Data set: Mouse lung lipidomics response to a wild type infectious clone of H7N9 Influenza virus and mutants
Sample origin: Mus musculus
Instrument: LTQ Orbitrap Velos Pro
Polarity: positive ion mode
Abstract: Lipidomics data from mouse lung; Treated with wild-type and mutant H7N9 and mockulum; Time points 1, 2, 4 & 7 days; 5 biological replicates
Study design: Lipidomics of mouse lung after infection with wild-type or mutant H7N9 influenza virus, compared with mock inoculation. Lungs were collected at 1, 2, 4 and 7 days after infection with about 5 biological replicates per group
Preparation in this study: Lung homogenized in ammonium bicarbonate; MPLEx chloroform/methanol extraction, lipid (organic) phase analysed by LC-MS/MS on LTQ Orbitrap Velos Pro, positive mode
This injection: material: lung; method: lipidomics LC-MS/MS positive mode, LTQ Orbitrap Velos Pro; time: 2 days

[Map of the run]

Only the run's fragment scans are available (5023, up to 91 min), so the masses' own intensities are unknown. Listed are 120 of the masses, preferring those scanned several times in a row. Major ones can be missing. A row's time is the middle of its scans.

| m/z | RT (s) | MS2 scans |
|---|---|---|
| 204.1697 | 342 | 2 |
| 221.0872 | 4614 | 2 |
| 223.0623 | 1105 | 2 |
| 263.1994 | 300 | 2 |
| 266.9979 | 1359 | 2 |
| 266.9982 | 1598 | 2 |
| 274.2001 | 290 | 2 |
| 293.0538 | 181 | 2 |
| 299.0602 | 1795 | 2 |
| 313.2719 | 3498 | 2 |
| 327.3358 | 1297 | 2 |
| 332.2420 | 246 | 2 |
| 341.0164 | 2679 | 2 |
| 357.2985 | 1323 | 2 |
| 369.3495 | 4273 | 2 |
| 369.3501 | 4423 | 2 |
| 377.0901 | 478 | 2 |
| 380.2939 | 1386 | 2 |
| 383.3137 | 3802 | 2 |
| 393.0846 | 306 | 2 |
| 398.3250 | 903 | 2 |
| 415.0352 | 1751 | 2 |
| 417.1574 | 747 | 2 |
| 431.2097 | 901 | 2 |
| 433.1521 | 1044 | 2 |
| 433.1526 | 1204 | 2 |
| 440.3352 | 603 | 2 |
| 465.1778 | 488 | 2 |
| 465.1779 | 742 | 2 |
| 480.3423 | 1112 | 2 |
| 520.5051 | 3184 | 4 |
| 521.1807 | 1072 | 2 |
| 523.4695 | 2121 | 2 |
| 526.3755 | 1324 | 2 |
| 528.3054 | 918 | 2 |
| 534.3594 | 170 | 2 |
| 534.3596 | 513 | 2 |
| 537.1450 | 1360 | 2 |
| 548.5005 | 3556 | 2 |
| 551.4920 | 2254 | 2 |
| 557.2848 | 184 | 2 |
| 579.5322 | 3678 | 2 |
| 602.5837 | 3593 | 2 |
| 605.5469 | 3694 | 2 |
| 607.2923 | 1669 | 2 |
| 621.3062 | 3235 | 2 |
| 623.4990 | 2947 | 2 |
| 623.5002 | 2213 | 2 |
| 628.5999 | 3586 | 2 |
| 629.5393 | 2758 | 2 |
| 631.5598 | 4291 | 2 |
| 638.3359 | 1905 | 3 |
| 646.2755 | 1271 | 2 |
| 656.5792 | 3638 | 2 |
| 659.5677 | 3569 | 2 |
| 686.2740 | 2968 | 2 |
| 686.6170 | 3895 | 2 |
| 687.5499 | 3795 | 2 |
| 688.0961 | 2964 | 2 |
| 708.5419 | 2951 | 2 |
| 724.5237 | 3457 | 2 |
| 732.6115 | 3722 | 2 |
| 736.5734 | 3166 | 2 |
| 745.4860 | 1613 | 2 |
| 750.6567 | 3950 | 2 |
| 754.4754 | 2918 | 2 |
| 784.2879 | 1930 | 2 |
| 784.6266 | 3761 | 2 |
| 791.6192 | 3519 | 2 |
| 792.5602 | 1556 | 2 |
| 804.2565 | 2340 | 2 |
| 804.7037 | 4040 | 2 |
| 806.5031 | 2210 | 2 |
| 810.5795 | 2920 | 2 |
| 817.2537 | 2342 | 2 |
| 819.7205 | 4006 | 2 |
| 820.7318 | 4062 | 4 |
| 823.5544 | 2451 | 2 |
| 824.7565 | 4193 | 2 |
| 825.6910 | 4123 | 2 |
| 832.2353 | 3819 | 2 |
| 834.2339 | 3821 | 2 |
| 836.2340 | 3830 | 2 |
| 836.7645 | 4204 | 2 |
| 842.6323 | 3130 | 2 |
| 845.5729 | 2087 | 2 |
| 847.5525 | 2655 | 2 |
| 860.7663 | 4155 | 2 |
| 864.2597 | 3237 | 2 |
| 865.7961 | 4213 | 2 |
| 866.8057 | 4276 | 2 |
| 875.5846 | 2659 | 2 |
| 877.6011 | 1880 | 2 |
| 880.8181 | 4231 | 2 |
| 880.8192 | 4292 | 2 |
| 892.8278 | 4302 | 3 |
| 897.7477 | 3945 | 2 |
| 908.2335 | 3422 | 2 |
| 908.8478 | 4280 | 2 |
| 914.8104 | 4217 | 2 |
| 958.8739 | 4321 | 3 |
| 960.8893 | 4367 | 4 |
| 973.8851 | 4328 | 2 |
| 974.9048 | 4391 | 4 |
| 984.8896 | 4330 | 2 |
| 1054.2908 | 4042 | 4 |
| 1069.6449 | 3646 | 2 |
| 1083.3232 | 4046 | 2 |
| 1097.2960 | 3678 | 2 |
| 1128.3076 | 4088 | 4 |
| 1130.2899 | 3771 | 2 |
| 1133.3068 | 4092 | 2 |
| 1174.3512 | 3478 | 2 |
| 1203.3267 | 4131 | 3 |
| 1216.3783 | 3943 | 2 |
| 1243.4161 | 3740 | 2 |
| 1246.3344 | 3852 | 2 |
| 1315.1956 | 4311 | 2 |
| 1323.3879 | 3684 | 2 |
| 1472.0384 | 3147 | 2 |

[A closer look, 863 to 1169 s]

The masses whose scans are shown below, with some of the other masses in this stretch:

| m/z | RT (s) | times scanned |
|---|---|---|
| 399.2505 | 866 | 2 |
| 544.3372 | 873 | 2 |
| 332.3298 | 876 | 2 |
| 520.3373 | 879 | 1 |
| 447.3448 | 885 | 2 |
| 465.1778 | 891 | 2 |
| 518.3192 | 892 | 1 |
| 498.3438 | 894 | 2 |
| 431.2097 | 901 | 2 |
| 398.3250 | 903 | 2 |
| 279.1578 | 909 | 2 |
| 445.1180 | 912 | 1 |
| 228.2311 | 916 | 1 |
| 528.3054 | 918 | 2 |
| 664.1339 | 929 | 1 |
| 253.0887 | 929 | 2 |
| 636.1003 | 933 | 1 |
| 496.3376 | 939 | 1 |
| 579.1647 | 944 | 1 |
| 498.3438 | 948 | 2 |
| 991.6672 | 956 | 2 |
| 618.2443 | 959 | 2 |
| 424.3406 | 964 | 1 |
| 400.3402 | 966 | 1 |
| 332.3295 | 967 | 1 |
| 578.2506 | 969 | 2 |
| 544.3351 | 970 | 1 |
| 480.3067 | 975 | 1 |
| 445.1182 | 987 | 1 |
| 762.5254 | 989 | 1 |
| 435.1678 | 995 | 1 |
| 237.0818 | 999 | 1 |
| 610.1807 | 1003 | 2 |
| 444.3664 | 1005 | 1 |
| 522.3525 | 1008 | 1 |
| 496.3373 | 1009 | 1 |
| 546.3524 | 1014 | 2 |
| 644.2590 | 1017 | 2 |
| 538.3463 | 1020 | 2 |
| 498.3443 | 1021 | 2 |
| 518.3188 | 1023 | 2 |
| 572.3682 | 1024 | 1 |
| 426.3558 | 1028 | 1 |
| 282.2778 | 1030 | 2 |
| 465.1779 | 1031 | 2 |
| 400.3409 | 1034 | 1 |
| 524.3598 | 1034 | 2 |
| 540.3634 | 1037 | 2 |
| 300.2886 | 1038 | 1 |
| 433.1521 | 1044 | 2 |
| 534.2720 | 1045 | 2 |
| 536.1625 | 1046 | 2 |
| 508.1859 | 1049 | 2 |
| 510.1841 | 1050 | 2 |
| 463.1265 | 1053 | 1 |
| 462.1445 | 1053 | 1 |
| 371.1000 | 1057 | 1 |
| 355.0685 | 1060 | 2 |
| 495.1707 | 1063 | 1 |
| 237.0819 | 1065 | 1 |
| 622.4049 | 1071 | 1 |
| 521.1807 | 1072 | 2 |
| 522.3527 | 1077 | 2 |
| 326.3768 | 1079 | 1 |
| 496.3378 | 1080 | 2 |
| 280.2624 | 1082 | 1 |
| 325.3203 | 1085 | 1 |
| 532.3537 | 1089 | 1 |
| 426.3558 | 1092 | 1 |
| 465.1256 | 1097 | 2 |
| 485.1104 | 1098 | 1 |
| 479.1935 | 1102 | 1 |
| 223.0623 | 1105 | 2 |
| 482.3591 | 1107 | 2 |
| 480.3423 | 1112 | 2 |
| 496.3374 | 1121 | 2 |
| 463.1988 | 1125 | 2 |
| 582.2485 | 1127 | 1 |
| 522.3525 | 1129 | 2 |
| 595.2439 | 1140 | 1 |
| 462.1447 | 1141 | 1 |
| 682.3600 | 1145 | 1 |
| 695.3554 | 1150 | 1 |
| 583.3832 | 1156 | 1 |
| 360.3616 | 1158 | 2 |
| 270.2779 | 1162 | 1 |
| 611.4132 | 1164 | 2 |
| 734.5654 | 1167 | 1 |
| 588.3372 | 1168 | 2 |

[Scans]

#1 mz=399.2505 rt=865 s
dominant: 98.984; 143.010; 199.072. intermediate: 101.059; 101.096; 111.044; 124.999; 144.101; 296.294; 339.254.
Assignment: [M+H]+ of C18H39O7P; probably Tri(butoxyethyl)phosphate, CCCCOCCOP(=O)(OCCOCCCC)OCCOCCCC or a near isomer. Estimated probability 0.83.
Structure candidates for C18H39O7P [M+H]+, most likely first: Tri(butoxyethyl)phosphate, CCCCOCCOP(=O)(OCCOCCCC)OCCOCCCC (42%) | other (58%)
Fragment ions: m/z 199.072 C6H16O5P+ | m/z 143.010 C2H8O5P+ | m/z 124.999 C2H6O4P+ | m/z 111.044 C6H7O2+ | m/z 101.096 C6H13O+ | m/z 101.059 C5H9O2+ | m/z 98.984 H4O4P+

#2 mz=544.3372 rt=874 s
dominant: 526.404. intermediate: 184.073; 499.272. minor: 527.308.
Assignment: Tentative composition C28H51NO7P+. Some main peaks are unassigned, so the spectrum may be mixed.

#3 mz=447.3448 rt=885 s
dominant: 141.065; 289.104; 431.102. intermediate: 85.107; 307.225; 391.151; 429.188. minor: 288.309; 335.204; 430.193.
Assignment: Tentative composition C28H47O4+. Some main peaks are unassigned, so the spectrum may be mixed.

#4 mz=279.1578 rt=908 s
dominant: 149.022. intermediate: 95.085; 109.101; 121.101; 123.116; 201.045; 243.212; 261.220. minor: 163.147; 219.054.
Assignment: Likely formula C16H22O4 ([M+H]+, ion C16H23O4+). Estimated probability 0.89.
Fragment ions: m/z 163.147 C12H19+ (C4H4O4 lost) | m/z 149.022 C8H5O3+ (C8H18O lost) | m/z 123.116 C9H15+ (C7H8O4 lost) | m/z 121.101 C9H13+ (C7H10O4 lost) | m/z 109.101 C8H13+ (C8H10O4 lost) | m/z 95.085 C7H11+ (C9H12O4 lost)

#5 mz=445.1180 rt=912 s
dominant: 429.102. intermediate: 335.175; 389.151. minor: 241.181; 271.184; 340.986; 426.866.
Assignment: Likely siloxane background ion. This scan alone may not settle the call. Estimated probability 0.93.

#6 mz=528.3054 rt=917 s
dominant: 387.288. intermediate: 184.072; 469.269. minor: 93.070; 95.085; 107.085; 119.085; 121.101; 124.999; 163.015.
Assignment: Ion formula C27H47NO7P+; adduct and structure open. Estimated probability 1.00.
Fragment ions: m/z 469.269 C25H42O6P+ (C2H5NO lost) | m/z 387.288 C25H39O3+ (C2H8NO4P lost) | m/z 184.072 C5H15NO4P+ | m/z 163.015 C5H8O4P+ | m/z 124.999 C2H6O4P+ | m/z 121.101 C9H13+ | m/z 119.085 C9H11+ | m/z 107.085 C8H11+ | m/z 95.085 C7H11+ | m/z 93.070 C7H9+

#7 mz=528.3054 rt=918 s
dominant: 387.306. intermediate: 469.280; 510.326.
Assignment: Ion formula C27H47NO7P+; adduct and structure open. This scan alone may not settle the call.

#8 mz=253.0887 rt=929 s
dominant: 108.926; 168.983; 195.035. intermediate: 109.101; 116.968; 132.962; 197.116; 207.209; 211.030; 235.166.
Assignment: By mass alone: 109.101 C8H13+. No confident formula. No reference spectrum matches.

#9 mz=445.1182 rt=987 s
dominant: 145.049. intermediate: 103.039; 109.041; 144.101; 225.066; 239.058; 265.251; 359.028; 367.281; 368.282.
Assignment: By mass alone: 103.039 C4H7O3+. No confident formula. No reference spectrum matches.

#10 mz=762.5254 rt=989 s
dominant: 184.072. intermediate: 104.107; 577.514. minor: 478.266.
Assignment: Likely formula C40H76NO10P ([M+H]+, ion C40H77NO10P+). Estimated probability 0.87.
Fragment ions: m/z 577.514 C37H69O4+ (C3H8NO6P lost) | m/z 184.072 C5H15NO4P+ | m/z 104.107 C5H14NO+

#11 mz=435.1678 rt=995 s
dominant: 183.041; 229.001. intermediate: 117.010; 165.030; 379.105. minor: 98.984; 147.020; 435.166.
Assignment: Likely formula C19H32O7P2 ([M+H]+, ion C19H33O7P2+). Estimated probability 0.94.
Structure candidates for C19H32O7P2 [M+H]+, most likely first: CC(C)(C)c1ccc(OP2OCC(CO)(COP(O)O)CO2)c(C(C)(C)C)c1 (in silico) (20%) | other (80%)
Fragment ions: m/z 435.166 precursor | m/z 379.105 C15H25O7P2+ (C4H8 lost) | m/z 229.001 C5H11O6P2+ | m/z 165.030 C5H10O4P+ | m/z 147.020 C5H8O3P+ | m/z 98.984 H4O4P+

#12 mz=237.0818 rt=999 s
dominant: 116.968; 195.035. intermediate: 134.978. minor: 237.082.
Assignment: Likely inorganic or metal-containing ion. Estimated probability 0.93.

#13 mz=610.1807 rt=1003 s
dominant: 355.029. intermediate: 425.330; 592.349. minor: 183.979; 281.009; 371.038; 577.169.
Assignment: Likely siloxane background ion. This scan alone may not settle the call. Estimated probability 0.93.

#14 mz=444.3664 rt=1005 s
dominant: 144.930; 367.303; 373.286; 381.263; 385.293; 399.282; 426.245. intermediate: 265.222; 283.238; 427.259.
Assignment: Tentative composition C25H50NO5+. Some main peaks are unassigned, so the spectrum may be mixed.

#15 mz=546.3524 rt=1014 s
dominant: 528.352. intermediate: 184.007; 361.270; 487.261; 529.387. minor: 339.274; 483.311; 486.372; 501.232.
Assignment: Ion formula C28H53NO7P+; adduct and structure open. This scan alone may not settle the call. Some main peaks are unassigned, so the spectrum may be mixed.

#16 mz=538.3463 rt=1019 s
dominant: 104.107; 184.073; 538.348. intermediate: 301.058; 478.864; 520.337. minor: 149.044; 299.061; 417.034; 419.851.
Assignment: Likely the lipid LPC 18:1;O (C26H52NO8P, [M+H]+). Estimated probability 0.89.
Fragment ions: m/z 538.348 precursor | m/z 520.337 C26H51NO7P+ (H2O lost) | m/z 184.073 C5H15NO4P+ | m/z 149.044 C5H9O5+ | m/z 104.107 C5H14NO+

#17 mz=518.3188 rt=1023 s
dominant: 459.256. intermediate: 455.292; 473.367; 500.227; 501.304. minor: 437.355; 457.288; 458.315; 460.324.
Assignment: Ion formula C24H50NNaO7P+; adduct and structure open. This scan alone may not settle the call. Some main peaks are unassigned, so the spectrum may be mixed.

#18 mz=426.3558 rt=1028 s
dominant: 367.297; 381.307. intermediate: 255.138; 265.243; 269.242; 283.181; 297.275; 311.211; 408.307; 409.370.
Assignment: Ion formula C25H48NO4+; adduct and structure open. This scan alone may not settle the call. Some main peaks are unassigned, so the spectrum may be mixed.

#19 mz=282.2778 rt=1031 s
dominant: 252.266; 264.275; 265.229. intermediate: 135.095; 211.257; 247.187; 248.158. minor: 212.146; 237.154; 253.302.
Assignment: Tentative composition C18H36NO+. Some main peaks are unassigned, so the spectrum may be mixed.

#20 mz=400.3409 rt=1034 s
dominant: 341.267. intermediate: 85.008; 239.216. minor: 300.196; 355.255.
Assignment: Ion formula C23H46NO4+; adduct and structure open. Estimated probability 0.97.
Fragment ions: m/z 341.267 C20H37O4+ (C3H9N lost)

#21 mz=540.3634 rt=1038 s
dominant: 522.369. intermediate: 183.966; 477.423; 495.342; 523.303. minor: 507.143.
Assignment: Ion formula C26H55NO8P+; adduct and structure open. This scan alone may not settle the call. Some main peaks are unassigned, so the spectrum may be mixed.

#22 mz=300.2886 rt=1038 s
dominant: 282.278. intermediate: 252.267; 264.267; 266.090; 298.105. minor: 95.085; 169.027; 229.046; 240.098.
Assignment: Likely formula C18H37NO2 ([M+H]+, ion C18H38NO2+). Estimated probability 0.84.
Fragment ions: m/z 282.278 C18H36NO+ (H2O lost) | m/z 264.267 C18H34N+ (2 H2O lost) | m/z 252.267 C17H34N+ (CH4O2 lost) | m/z 95.085 C7H11+

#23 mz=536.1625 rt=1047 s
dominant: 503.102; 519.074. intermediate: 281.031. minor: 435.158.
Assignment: Likely siloxane background ion. This scan alone may not settle the call. Estimated probability 0.93.

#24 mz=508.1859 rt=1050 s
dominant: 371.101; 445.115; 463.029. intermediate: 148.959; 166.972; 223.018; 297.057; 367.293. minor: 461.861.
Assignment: Likely siloxane background ion. This scan alone may not settle the call. Estimated probability 0.93.

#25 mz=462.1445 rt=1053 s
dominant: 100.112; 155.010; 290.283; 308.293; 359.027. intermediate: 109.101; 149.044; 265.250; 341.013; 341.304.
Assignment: By mass alone: 109.101 C8H13+, 100.112 C6H14N+. No confident formula. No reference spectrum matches.

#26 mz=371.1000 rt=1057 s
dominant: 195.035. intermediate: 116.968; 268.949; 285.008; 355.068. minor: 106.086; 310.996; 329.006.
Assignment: Likely siloxane background ion. This scan alone may not settle the call. Estimated probability 0.93.

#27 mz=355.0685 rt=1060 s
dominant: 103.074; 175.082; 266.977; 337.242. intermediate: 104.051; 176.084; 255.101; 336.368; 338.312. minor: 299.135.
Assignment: Likely siloxane background ion. This scan alone may not settle the call. Estimated probability 0.93.

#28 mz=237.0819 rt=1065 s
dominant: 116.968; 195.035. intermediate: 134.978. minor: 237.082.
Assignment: Likely inorganic or metal-containing ion. Estimated probability 0.93.

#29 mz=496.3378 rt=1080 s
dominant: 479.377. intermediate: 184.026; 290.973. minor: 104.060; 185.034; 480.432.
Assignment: Ion formula C24H51NO7P+; adduct and structure open. This scan alone may not settle the call. Some main peaks are unassigned, so the spectrum may be mixed.

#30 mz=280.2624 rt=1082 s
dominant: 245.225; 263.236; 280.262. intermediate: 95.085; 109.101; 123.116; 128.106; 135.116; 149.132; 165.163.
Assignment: Likely the lipid FA 18:2 amide (C18H33NO, [M+H]+). Estimated probability 0.82.
Fragment ions: m/z 280.262 precursor | m/z 263.236 C18H31O+ (NH3 lost) | m/z 245.225 C18H29+ (H2O + NH3 lost) | m/z 165.163 C12H21+ (C6H13NO lost) | m/z 149.132 C11H17+ (C7H17NO lost) | m/z 135.116 C10H15+ (C8H19NO lost) | m/z 128.106 C7H14NO+ (C11H20 lost) | m/z 123.116 C9H15+ (C9H19NO lost) | m/z 109.101 C8H13+ (C10H21NO lost) | m/z 95.085 C7H11+ (C11H23NO lost)

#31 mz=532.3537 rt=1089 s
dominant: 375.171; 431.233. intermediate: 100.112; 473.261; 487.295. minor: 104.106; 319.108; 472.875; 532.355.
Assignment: Neutral losses: C2H7N to 487.295. By mass alone: 104.106 C5H14NO+, 100.112 C6H14N+. Formula candidates: C30H50N3O3S+, score 0.14. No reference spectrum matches.

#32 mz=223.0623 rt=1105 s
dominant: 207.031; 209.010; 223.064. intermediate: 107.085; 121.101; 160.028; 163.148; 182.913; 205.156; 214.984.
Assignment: By mass alone: 107.085 C8H11+. No confident formula. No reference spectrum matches.

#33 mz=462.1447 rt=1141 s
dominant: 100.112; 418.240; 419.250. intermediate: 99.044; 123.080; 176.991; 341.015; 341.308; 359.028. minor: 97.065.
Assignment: By mass alone: 123.080 C8H11O+, 100.112 C6H14N+, 99.044 C5H7O2+, 97.065 C6H9O+. No confident formula. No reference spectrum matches.

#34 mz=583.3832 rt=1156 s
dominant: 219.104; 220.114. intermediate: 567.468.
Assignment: Tentative composition C33H51N4O5+. This ion alone may not settle the call. Estimated probability 0.54.
Fragment ions: m/z 219.104 C16H13N+•

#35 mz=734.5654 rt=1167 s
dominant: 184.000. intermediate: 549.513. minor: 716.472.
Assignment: Formula candidates: C40H81NO8P+, score 0.68. Top candidate: [M+H]+ of C40H80NO8P. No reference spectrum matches.

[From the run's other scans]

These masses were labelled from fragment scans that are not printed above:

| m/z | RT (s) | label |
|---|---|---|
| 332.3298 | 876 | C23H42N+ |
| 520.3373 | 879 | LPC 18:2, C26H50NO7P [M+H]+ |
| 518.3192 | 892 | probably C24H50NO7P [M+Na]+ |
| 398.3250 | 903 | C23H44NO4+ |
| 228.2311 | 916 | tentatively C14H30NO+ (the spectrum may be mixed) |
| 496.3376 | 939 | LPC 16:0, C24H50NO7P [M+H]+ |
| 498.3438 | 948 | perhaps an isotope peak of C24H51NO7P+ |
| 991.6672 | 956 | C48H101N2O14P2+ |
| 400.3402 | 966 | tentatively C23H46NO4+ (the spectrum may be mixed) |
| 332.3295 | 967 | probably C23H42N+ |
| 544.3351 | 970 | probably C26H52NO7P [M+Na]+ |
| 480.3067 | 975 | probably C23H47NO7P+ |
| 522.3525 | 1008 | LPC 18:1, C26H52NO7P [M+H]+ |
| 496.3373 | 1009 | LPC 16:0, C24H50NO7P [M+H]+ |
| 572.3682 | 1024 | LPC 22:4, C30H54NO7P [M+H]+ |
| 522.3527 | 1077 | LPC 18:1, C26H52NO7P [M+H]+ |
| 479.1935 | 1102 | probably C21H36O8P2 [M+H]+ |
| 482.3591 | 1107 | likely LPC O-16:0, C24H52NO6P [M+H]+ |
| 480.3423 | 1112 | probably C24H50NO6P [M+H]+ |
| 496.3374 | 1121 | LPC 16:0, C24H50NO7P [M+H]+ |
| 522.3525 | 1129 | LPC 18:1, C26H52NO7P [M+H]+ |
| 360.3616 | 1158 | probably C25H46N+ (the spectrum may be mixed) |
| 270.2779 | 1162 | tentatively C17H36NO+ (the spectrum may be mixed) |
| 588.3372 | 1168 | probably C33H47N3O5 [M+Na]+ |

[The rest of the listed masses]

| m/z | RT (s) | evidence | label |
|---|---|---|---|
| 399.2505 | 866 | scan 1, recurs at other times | likely Tri(butoxyethyl)phosphate or an isomer, C18H39O7P [M+H]+, usually a lab contaminant (perhaps background, or a peak's tail) |
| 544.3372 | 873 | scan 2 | tentatively C28H51NO7P+ (the spectrum may be mixed) |
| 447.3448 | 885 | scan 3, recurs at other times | tentatively C28H47O4+ (the spectrum may be mixed) (perhaps background, or a peak's tail) |
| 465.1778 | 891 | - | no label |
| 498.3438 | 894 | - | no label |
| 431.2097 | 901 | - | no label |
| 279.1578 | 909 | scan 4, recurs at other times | probably C16H22O4 [M+H]+ (perhaps background, or a peak's tail) |
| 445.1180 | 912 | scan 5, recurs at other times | probably a siloxane background ion (perhaps background, or a peak's tail) |
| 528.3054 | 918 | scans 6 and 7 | C27H47NO7P+ |
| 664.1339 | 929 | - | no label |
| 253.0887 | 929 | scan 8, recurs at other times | no label (perhaps background, or a peak's tail) |
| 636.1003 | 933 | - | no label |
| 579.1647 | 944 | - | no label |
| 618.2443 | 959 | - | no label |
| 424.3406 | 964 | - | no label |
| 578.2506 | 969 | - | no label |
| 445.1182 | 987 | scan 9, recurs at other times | no label (perhaps background, or a peak's tail) |
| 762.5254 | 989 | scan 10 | probably C40H76NO10P [M+H]+ |
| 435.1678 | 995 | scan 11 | probably C19H32O7P2 [M+H]+ |
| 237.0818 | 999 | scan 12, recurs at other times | probably an inorganic or metal-containing ion (perhaps background, or a peak's tail) |
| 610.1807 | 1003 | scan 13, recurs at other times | probably a siloxane background ion (perhaps background, or a peak's tail) |
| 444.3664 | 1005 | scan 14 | tentatively C25H50NO5+ (the spectrum may be mixed) |
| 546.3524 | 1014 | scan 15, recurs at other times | probably C28H53NO7P+ (the spectrum may be mixed) (perhaps background, or a peak's tail) |
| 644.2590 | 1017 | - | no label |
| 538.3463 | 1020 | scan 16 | likely LPC 18:1;O, C26H52NO8P [M+H]+ |
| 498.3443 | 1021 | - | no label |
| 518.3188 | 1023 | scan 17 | probably C24H50NNaO7P+ (the spectrum may be mixed) |
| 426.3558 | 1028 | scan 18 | probably C25H48NO4+ (the spectrum may be mixed) |
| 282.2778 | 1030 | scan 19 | tentatively C18H36NO+ (the spectrum may be mixed) |
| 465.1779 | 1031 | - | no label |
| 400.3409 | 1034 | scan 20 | C23H46NO4+ |
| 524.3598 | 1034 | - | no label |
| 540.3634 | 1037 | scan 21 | probably C26H55NO8P+ (the spectrum may be mixed) |
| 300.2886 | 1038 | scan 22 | probably C18H37NO2 [M+H]+ |
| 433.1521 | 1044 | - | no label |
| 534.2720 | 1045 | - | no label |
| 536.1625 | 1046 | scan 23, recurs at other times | probably a siloxane background ion (perhaps background, or a peak's tail) |
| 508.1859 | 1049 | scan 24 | probably a siloxane background ion |
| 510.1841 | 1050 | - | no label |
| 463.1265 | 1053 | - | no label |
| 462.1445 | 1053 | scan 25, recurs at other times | no label (perhaps background, or a peak's tail) |
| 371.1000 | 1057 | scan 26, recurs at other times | probably a siloxane background ion (perhaps background, or a peak's tail) |
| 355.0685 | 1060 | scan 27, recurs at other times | probably a siloxane background ion (perhaps background, or a peak's tail) |
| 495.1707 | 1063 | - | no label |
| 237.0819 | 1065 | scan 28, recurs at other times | probably an inorganic or metal-containing ion (perhaps background, or a peak's tail) |
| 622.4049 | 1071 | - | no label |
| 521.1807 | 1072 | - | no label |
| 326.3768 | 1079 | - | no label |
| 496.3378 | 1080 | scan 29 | probably C24H51NO7P+ (the spectrum may be mixed) |
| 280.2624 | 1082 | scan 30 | likely FA 18:2 amide, C18H33NO [M+H]+ |
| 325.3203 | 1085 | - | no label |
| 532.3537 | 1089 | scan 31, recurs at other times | no label (perhaps background, or a peak's tail) |
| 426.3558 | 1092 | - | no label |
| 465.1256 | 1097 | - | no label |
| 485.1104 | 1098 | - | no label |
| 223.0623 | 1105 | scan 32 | no label |
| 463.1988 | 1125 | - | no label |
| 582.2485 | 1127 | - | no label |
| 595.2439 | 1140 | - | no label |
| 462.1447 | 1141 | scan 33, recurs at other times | no label (perhaps background, or a peak's tail) |
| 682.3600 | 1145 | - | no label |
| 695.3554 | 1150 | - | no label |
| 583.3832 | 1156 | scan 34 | tentatively C33H51N4O5+ |
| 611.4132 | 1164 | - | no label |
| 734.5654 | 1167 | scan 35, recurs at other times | no label (perhaps background, or a peak's tail) |